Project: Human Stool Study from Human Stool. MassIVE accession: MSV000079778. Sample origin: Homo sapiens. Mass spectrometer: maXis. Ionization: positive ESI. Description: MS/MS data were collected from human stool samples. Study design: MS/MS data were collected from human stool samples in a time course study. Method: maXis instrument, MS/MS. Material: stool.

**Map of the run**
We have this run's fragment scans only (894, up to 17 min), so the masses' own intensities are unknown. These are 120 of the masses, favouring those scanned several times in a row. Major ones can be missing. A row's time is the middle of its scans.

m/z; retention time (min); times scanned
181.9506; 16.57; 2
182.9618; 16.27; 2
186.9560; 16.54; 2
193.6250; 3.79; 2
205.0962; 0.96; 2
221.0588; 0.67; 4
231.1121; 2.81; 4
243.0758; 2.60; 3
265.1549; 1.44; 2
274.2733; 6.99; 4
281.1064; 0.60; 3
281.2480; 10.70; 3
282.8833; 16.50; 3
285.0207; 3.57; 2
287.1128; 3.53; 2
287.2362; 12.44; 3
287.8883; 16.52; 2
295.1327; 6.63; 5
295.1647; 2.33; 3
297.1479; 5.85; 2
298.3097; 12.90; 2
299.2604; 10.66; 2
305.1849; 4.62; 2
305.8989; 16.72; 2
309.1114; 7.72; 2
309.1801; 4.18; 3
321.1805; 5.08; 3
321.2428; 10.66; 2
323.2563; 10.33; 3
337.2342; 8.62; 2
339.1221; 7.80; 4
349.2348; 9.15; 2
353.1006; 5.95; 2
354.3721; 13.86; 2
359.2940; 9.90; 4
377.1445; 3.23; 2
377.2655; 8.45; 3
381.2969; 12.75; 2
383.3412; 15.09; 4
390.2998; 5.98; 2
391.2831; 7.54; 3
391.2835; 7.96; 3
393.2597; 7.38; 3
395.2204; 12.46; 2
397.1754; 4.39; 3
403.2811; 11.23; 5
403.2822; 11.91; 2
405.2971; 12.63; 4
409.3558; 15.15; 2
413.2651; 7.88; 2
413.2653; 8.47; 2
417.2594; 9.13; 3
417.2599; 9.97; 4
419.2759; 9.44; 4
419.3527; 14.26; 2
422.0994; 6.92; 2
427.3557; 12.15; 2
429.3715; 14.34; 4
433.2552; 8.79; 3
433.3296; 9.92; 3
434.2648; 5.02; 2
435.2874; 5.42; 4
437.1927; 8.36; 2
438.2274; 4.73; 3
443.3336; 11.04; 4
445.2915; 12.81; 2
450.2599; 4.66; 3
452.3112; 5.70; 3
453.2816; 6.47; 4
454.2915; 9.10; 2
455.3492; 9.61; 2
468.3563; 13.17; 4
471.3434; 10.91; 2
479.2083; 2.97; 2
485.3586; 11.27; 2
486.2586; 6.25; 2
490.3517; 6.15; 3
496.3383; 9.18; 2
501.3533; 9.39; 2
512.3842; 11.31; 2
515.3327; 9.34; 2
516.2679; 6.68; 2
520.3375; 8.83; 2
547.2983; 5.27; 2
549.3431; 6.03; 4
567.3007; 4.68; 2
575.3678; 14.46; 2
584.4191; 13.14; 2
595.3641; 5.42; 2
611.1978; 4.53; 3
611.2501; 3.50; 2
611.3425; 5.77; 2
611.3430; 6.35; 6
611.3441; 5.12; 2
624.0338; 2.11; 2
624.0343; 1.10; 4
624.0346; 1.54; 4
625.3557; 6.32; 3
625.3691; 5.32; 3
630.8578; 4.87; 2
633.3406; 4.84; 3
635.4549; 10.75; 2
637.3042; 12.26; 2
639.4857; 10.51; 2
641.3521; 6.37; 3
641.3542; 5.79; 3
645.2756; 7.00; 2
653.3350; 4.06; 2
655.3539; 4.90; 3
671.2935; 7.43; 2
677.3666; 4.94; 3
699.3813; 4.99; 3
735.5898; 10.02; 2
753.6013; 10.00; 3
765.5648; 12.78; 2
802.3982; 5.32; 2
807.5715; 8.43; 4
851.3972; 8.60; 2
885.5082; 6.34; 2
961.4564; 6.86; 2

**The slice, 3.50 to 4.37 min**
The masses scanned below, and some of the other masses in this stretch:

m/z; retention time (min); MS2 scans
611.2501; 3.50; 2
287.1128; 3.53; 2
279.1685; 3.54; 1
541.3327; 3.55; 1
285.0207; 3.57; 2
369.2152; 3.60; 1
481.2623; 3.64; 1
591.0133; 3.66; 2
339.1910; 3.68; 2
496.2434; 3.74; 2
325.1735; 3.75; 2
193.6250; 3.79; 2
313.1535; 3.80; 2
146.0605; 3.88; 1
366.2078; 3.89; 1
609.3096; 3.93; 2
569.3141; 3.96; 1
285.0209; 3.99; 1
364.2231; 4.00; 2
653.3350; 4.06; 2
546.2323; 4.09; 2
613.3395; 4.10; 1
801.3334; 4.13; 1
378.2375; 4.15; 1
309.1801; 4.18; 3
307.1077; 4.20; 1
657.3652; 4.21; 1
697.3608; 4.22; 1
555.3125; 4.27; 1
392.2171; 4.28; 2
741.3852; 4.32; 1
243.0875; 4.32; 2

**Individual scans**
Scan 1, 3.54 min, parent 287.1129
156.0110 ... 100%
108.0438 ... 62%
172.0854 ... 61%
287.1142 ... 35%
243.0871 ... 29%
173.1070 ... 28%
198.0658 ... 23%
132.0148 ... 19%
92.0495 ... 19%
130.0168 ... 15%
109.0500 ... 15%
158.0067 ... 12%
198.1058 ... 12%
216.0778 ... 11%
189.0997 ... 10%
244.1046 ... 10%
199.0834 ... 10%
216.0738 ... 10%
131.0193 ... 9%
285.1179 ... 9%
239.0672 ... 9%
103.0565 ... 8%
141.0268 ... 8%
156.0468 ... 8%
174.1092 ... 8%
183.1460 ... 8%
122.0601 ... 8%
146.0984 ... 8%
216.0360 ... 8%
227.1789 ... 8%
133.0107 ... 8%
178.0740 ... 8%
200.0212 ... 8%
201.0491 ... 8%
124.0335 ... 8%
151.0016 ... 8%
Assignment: Tentative composition C14H15N4O3+. This scan alone may not settle the call.

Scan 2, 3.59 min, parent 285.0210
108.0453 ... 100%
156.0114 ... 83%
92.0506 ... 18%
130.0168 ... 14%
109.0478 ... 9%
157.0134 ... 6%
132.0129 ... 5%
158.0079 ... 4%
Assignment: Likely Sulfachloropyridazine, Nc1ccc(S(=O)(=O)Nc2ccc(Cl)nn2)cc1 (C10H9ClN4O2S, [M+H]+).

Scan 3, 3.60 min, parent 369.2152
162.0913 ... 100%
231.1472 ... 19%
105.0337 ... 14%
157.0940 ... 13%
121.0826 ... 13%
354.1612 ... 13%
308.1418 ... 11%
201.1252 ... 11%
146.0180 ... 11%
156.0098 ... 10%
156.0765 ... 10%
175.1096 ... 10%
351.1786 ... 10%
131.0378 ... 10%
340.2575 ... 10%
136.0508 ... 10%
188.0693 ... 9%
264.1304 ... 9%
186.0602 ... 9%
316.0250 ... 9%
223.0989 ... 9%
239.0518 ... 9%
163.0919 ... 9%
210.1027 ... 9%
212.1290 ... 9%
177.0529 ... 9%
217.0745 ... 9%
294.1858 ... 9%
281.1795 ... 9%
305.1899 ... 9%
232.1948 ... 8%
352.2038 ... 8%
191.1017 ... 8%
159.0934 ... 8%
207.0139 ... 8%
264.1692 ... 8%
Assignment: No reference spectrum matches. No formula scored well. Low-mass fragments fit 156.0765 C6H10N3O2+.

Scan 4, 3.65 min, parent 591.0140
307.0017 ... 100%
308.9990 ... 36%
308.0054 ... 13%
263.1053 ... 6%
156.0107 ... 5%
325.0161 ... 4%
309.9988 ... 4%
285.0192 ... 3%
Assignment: Ion formula C20H18Cl2N8NaO4S2+; adduct and structure open. Estimated probability 0.97. Class: Benzene and substituted derivatives.

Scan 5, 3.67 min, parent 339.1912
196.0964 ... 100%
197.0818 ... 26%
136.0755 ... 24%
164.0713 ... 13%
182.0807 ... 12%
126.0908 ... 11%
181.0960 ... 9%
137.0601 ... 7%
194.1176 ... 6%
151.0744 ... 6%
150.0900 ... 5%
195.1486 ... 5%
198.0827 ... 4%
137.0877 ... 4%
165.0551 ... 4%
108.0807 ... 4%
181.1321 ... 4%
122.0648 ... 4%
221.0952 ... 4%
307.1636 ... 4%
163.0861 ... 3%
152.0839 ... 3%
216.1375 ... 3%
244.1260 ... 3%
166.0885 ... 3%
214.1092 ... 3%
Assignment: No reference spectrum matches. No formula scored well. Low-mass fragments fit 137.0601 C8H9O2+, 136.0755 C8H10NO+, 126.0908 C7H12NO+. Possible markers: 136.0755 (tyrosine immonium).

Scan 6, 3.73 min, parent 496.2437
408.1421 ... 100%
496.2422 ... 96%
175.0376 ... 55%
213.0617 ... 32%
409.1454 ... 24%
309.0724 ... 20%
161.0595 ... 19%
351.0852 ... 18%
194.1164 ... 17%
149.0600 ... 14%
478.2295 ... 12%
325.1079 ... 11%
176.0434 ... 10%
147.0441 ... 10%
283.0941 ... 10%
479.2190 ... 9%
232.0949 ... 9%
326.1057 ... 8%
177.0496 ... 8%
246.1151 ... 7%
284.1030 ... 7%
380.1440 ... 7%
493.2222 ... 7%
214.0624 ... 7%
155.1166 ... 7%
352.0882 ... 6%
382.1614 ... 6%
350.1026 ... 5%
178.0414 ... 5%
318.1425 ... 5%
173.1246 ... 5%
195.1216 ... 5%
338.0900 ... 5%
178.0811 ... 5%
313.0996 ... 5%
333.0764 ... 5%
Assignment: Ion C27H34N3O6+, likely [M+H]+ of C27H33N3O6; structure open.

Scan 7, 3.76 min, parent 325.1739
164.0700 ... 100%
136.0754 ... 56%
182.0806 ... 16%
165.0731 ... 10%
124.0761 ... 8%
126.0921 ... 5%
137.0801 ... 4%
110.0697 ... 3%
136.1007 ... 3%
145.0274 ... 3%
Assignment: Tentative composition C16H25N2O5+. The call may need more than this one scan. Estimated probability 0.54.
Annotated peaks: 124.0761: C7H10NO+; 126.0921: C7H12NO+ loss of C9H13NO4; 136.0754: C8H10NO+ loss of C8H15NO4; 164.0700: C9H10NO2+ loss of C7H15NO3; 182.0806: C9H12NO3+ loss of C7H13NO2

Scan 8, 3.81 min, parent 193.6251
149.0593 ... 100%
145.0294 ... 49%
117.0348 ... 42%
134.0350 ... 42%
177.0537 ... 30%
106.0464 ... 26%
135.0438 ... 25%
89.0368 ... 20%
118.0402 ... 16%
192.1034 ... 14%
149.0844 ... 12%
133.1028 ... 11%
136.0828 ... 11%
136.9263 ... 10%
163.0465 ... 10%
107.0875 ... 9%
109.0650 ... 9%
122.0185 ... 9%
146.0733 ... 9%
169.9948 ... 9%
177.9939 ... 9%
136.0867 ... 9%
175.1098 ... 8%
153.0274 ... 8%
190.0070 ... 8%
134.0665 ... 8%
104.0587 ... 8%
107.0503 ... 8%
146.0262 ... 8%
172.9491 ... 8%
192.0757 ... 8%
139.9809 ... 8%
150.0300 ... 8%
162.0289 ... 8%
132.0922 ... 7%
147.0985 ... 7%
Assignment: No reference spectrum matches. No formula scored well.

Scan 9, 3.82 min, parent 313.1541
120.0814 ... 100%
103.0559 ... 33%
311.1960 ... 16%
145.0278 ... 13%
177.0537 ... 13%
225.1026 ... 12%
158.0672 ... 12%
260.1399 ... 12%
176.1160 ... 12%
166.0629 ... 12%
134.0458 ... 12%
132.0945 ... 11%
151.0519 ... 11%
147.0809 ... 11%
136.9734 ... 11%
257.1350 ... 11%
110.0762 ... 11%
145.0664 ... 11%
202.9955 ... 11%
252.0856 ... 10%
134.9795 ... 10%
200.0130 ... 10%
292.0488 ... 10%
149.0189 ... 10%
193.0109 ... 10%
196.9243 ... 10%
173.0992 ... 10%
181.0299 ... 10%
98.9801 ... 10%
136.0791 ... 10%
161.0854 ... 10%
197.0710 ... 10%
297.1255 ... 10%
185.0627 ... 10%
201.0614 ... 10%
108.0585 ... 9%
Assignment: Ion C18H21N2O3+, likely [M+H]+ of C18H20N2O3; structure open.

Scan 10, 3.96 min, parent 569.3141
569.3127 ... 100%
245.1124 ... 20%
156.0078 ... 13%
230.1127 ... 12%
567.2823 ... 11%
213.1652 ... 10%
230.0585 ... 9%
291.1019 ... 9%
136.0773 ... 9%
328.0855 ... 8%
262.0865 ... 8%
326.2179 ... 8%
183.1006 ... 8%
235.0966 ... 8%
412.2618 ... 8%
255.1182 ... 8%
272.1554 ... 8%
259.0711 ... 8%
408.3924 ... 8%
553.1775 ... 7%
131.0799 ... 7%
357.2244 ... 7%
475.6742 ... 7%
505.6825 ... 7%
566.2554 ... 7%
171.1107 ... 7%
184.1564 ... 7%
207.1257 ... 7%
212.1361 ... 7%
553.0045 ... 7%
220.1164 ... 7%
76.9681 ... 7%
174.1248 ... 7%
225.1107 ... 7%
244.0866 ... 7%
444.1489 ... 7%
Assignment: Tentative composition C24H50NaO13+. Another ion of the same compound would help confirm this.

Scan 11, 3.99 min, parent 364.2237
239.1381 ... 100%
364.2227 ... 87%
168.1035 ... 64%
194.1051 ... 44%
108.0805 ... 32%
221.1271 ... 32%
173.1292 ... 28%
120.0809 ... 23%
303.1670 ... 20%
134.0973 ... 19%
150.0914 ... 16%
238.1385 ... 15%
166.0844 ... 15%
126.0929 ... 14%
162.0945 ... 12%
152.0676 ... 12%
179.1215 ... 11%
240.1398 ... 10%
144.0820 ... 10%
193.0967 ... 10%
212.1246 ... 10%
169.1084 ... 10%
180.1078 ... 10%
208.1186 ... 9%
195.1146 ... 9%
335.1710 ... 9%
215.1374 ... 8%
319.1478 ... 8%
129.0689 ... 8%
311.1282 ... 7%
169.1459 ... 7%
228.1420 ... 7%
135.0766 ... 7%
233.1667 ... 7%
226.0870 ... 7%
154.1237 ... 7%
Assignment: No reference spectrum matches. No formula scored well. Low-mass fragments fit 150.0914 C9H12NO+, 120.0809 C8H10N+, 108.0805 C7H10N+. Possible markers: 120.0809 (phenylalanine immonium).

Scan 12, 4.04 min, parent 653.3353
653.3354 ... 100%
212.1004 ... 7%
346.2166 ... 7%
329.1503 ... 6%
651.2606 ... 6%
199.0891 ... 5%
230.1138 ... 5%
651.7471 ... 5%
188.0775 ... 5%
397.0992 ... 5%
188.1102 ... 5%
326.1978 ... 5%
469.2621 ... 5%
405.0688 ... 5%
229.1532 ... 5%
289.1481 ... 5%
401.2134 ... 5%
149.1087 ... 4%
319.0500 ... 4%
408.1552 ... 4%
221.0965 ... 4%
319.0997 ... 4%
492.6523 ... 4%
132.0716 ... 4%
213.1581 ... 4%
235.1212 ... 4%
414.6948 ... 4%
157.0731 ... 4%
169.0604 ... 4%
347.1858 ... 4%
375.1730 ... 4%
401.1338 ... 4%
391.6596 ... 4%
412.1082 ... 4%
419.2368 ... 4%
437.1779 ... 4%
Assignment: Tentative composition C28H54NaO15+. Another ion of the same compound would help confirm this.

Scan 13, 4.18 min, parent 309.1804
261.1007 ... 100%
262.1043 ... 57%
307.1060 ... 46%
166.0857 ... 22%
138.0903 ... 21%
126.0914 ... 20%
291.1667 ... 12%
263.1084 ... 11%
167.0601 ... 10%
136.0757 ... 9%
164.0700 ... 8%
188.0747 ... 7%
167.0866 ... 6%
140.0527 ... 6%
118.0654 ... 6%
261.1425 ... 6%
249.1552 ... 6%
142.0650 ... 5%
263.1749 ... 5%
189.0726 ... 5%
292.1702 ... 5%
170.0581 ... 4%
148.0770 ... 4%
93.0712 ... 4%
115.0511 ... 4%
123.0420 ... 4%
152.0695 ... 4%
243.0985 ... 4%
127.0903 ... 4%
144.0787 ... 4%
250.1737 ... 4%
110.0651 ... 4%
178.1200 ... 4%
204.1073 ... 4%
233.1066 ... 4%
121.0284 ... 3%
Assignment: Ion formula C16H25N2O4+; adduct and structure open. This scan alone may not settle the call. Much of the strong signal is not assigned to this ion.

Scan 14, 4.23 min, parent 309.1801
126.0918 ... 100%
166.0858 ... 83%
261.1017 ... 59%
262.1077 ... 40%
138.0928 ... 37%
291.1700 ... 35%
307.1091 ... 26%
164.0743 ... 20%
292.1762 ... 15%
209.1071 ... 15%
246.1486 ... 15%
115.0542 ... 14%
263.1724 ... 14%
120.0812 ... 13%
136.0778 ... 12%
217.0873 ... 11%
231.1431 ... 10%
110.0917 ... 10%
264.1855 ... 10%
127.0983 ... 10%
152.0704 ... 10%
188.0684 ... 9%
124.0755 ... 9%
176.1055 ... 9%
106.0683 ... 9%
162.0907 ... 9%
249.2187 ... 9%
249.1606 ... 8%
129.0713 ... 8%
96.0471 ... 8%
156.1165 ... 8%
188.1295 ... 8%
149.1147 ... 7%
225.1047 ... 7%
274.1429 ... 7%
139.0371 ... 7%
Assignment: Ion formula C16H25N2O4+; adduct and structure open. Estimated probability 0.96.
Annotated peaks: 115.0542: C9H7+ loss of C7H18N2O4; 120.0812: C8H10N+ loss of C8H15NO4; 124.0755: C7H10NO+ loss of C9H15NO3; 126.0918: C7H12NO+ loss of C9H13NO3; 152.0704: C8H10NO2+ loss of C8H15NO2; 162.0907: C10H12NO+ loss of C6H13NO3; 166.0858: C9H12NO2+ loss of C7H13NO2; 209.1071: C14H13N2+; 246.1486: C15H20NO2+ loss of CH5NO2; 249.1606: C14H21N2O2+ loss of C2H4O2; 274.1429: C16H20NO3+ loss of H2O + NH3; 291.1700: C16H23N2O3+ loss of H2O

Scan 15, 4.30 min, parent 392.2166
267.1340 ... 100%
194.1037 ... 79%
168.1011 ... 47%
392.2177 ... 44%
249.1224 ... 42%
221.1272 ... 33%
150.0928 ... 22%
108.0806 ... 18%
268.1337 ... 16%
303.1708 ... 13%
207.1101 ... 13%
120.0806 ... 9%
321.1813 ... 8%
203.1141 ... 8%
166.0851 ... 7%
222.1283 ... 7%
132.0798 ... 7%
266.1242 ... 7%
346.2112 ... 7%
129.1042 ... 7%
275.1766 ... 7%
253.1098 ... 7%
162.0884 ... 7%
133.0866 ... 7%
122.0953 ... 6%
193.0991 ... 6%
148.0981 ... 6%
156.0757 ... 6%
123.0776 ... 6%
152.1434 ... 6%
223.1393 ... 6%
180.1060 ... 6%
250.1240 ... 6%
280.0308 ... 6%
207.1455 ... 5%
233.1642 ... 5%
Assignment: Tentative composition C20H30N3O5+. Estimated probability 0.56.
Candidates for C20H29N3O5 [M+H]+, with the chance of each: O=C(CC1OC(CNC(=O)NC2CCCCC2)C(O)C1O)Nc1ccccc1 (0.34); something else (0.66)
Annotated peaks: 108.0806: C7H10N+; 120.0806: C8H10N+; 132.0798: C9H10N+; 152.1434: C10H18N+; 156.0757: C6H10N3O2+; 168.1011: C9H14NO2+; 233.1642: C14H21N2O+ loss of C6H9NO4; 249.1224: C13H17N2O3+ loss of C7H13NO2; 267.1340: C13H19N2O4+ loss of C7H11NO; 268.1337: C17H18NO2+; 303.1708: C17H23N2O3+ loss of C3H7NO2; 321.1813: C17H25N2O4+ loss of C3H5NO; 392.2177: C20H30N3O5+ precursor

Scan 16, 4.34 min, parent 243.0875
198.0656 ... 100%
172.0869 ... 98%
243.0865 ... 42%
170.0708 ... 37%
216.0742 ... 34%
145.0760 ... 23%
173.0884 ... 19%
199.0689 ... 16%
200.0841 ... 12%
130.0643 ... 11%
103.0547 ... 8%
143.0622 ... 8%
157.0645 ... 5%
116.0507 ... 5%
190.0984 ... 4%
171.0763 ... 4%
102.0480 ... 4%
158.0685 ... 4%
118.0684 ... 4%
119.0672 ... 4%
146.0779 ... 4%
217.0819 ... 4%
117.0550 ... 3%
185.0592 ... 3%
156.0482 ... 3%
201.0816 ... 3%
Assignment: [M+H]+ of lumichrome (C12H10N4O2); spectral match. Cc1cc2nc3[nH]c(=O)[nH]c(=O)c3nc2cc1C. Belongs to Organoheterocyclic compounds / Pteridines and derivatives.
Annotated peaks: 103.0547: C8H7+ loss of C4H4N4O2; 130.0643: C9H8N+ loss of C3H3N3O2; 145.0760: C9H9N2+ loss of C3H2N2O2; 170.0708: C10H8N3+ loss of C2H3NO2; 172.0869: C10H10N3+ loss of C2HNO2; 198.0656: C11H8N3O+ loss of CH3NO; 243.0865: C12H11N4O2+ precursor

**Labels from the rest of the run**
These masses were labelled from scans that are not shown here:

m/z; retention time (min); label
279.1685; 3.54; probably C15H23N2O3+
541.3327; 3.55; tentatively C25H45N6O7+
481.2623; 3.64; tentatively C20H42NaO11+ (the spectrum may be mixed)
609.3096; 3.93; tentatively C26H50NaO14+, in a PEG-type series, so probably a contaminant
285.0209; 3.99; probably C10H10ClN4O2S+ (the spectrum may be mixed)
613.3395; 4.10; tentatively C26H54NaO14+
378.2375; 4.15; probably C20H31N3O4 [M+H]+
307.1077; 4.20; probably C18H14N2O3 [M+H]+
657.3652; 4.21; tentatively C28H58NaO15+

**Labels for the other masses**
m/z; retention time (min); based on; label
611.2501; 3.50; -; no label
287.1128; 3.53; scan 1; tentatively C14H15N4O3+
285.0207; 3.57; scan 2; likely Sulfachloropyridazine, C10H9ClN4O2S [M+H]+, often an added standard
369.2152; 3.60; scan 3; no label
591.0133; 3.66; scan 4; C20H18Cl2N8NaO4S2+
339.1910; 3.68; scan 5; no label
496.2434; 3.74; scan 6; probably C27H33N3O6 [M+H]+
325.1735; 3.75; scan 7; tentatively C16H25N2O5+
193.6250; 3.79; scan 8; no label
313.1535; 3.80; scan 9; probably C18H20N2O3 [M+H]+
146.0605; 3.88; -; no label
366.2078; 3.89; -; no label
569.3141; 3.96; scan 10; tentatively C24H50NaO13+
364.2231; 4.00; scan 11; no label
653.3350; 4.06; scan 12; tentatively C28H54NaO15+, in a PEG-type series, so probably a contaminant
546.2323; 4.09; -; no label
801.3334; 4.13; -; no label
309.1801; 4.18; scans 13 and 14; probably C16H25N2O4+ (the spectrum may be mixed)
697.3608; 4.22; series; probably a PEG-type polymer or detergent, in a series with steps of C2H4O
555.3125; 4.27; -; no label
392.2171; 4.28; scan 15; tentatively C20H30N3O5+
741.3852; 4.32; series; probably a PEG-type polymer or detergent, in a series with steps of C2H4O
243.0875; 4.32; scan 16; putatively lumichrome, C12H10N4O2 [M+H]+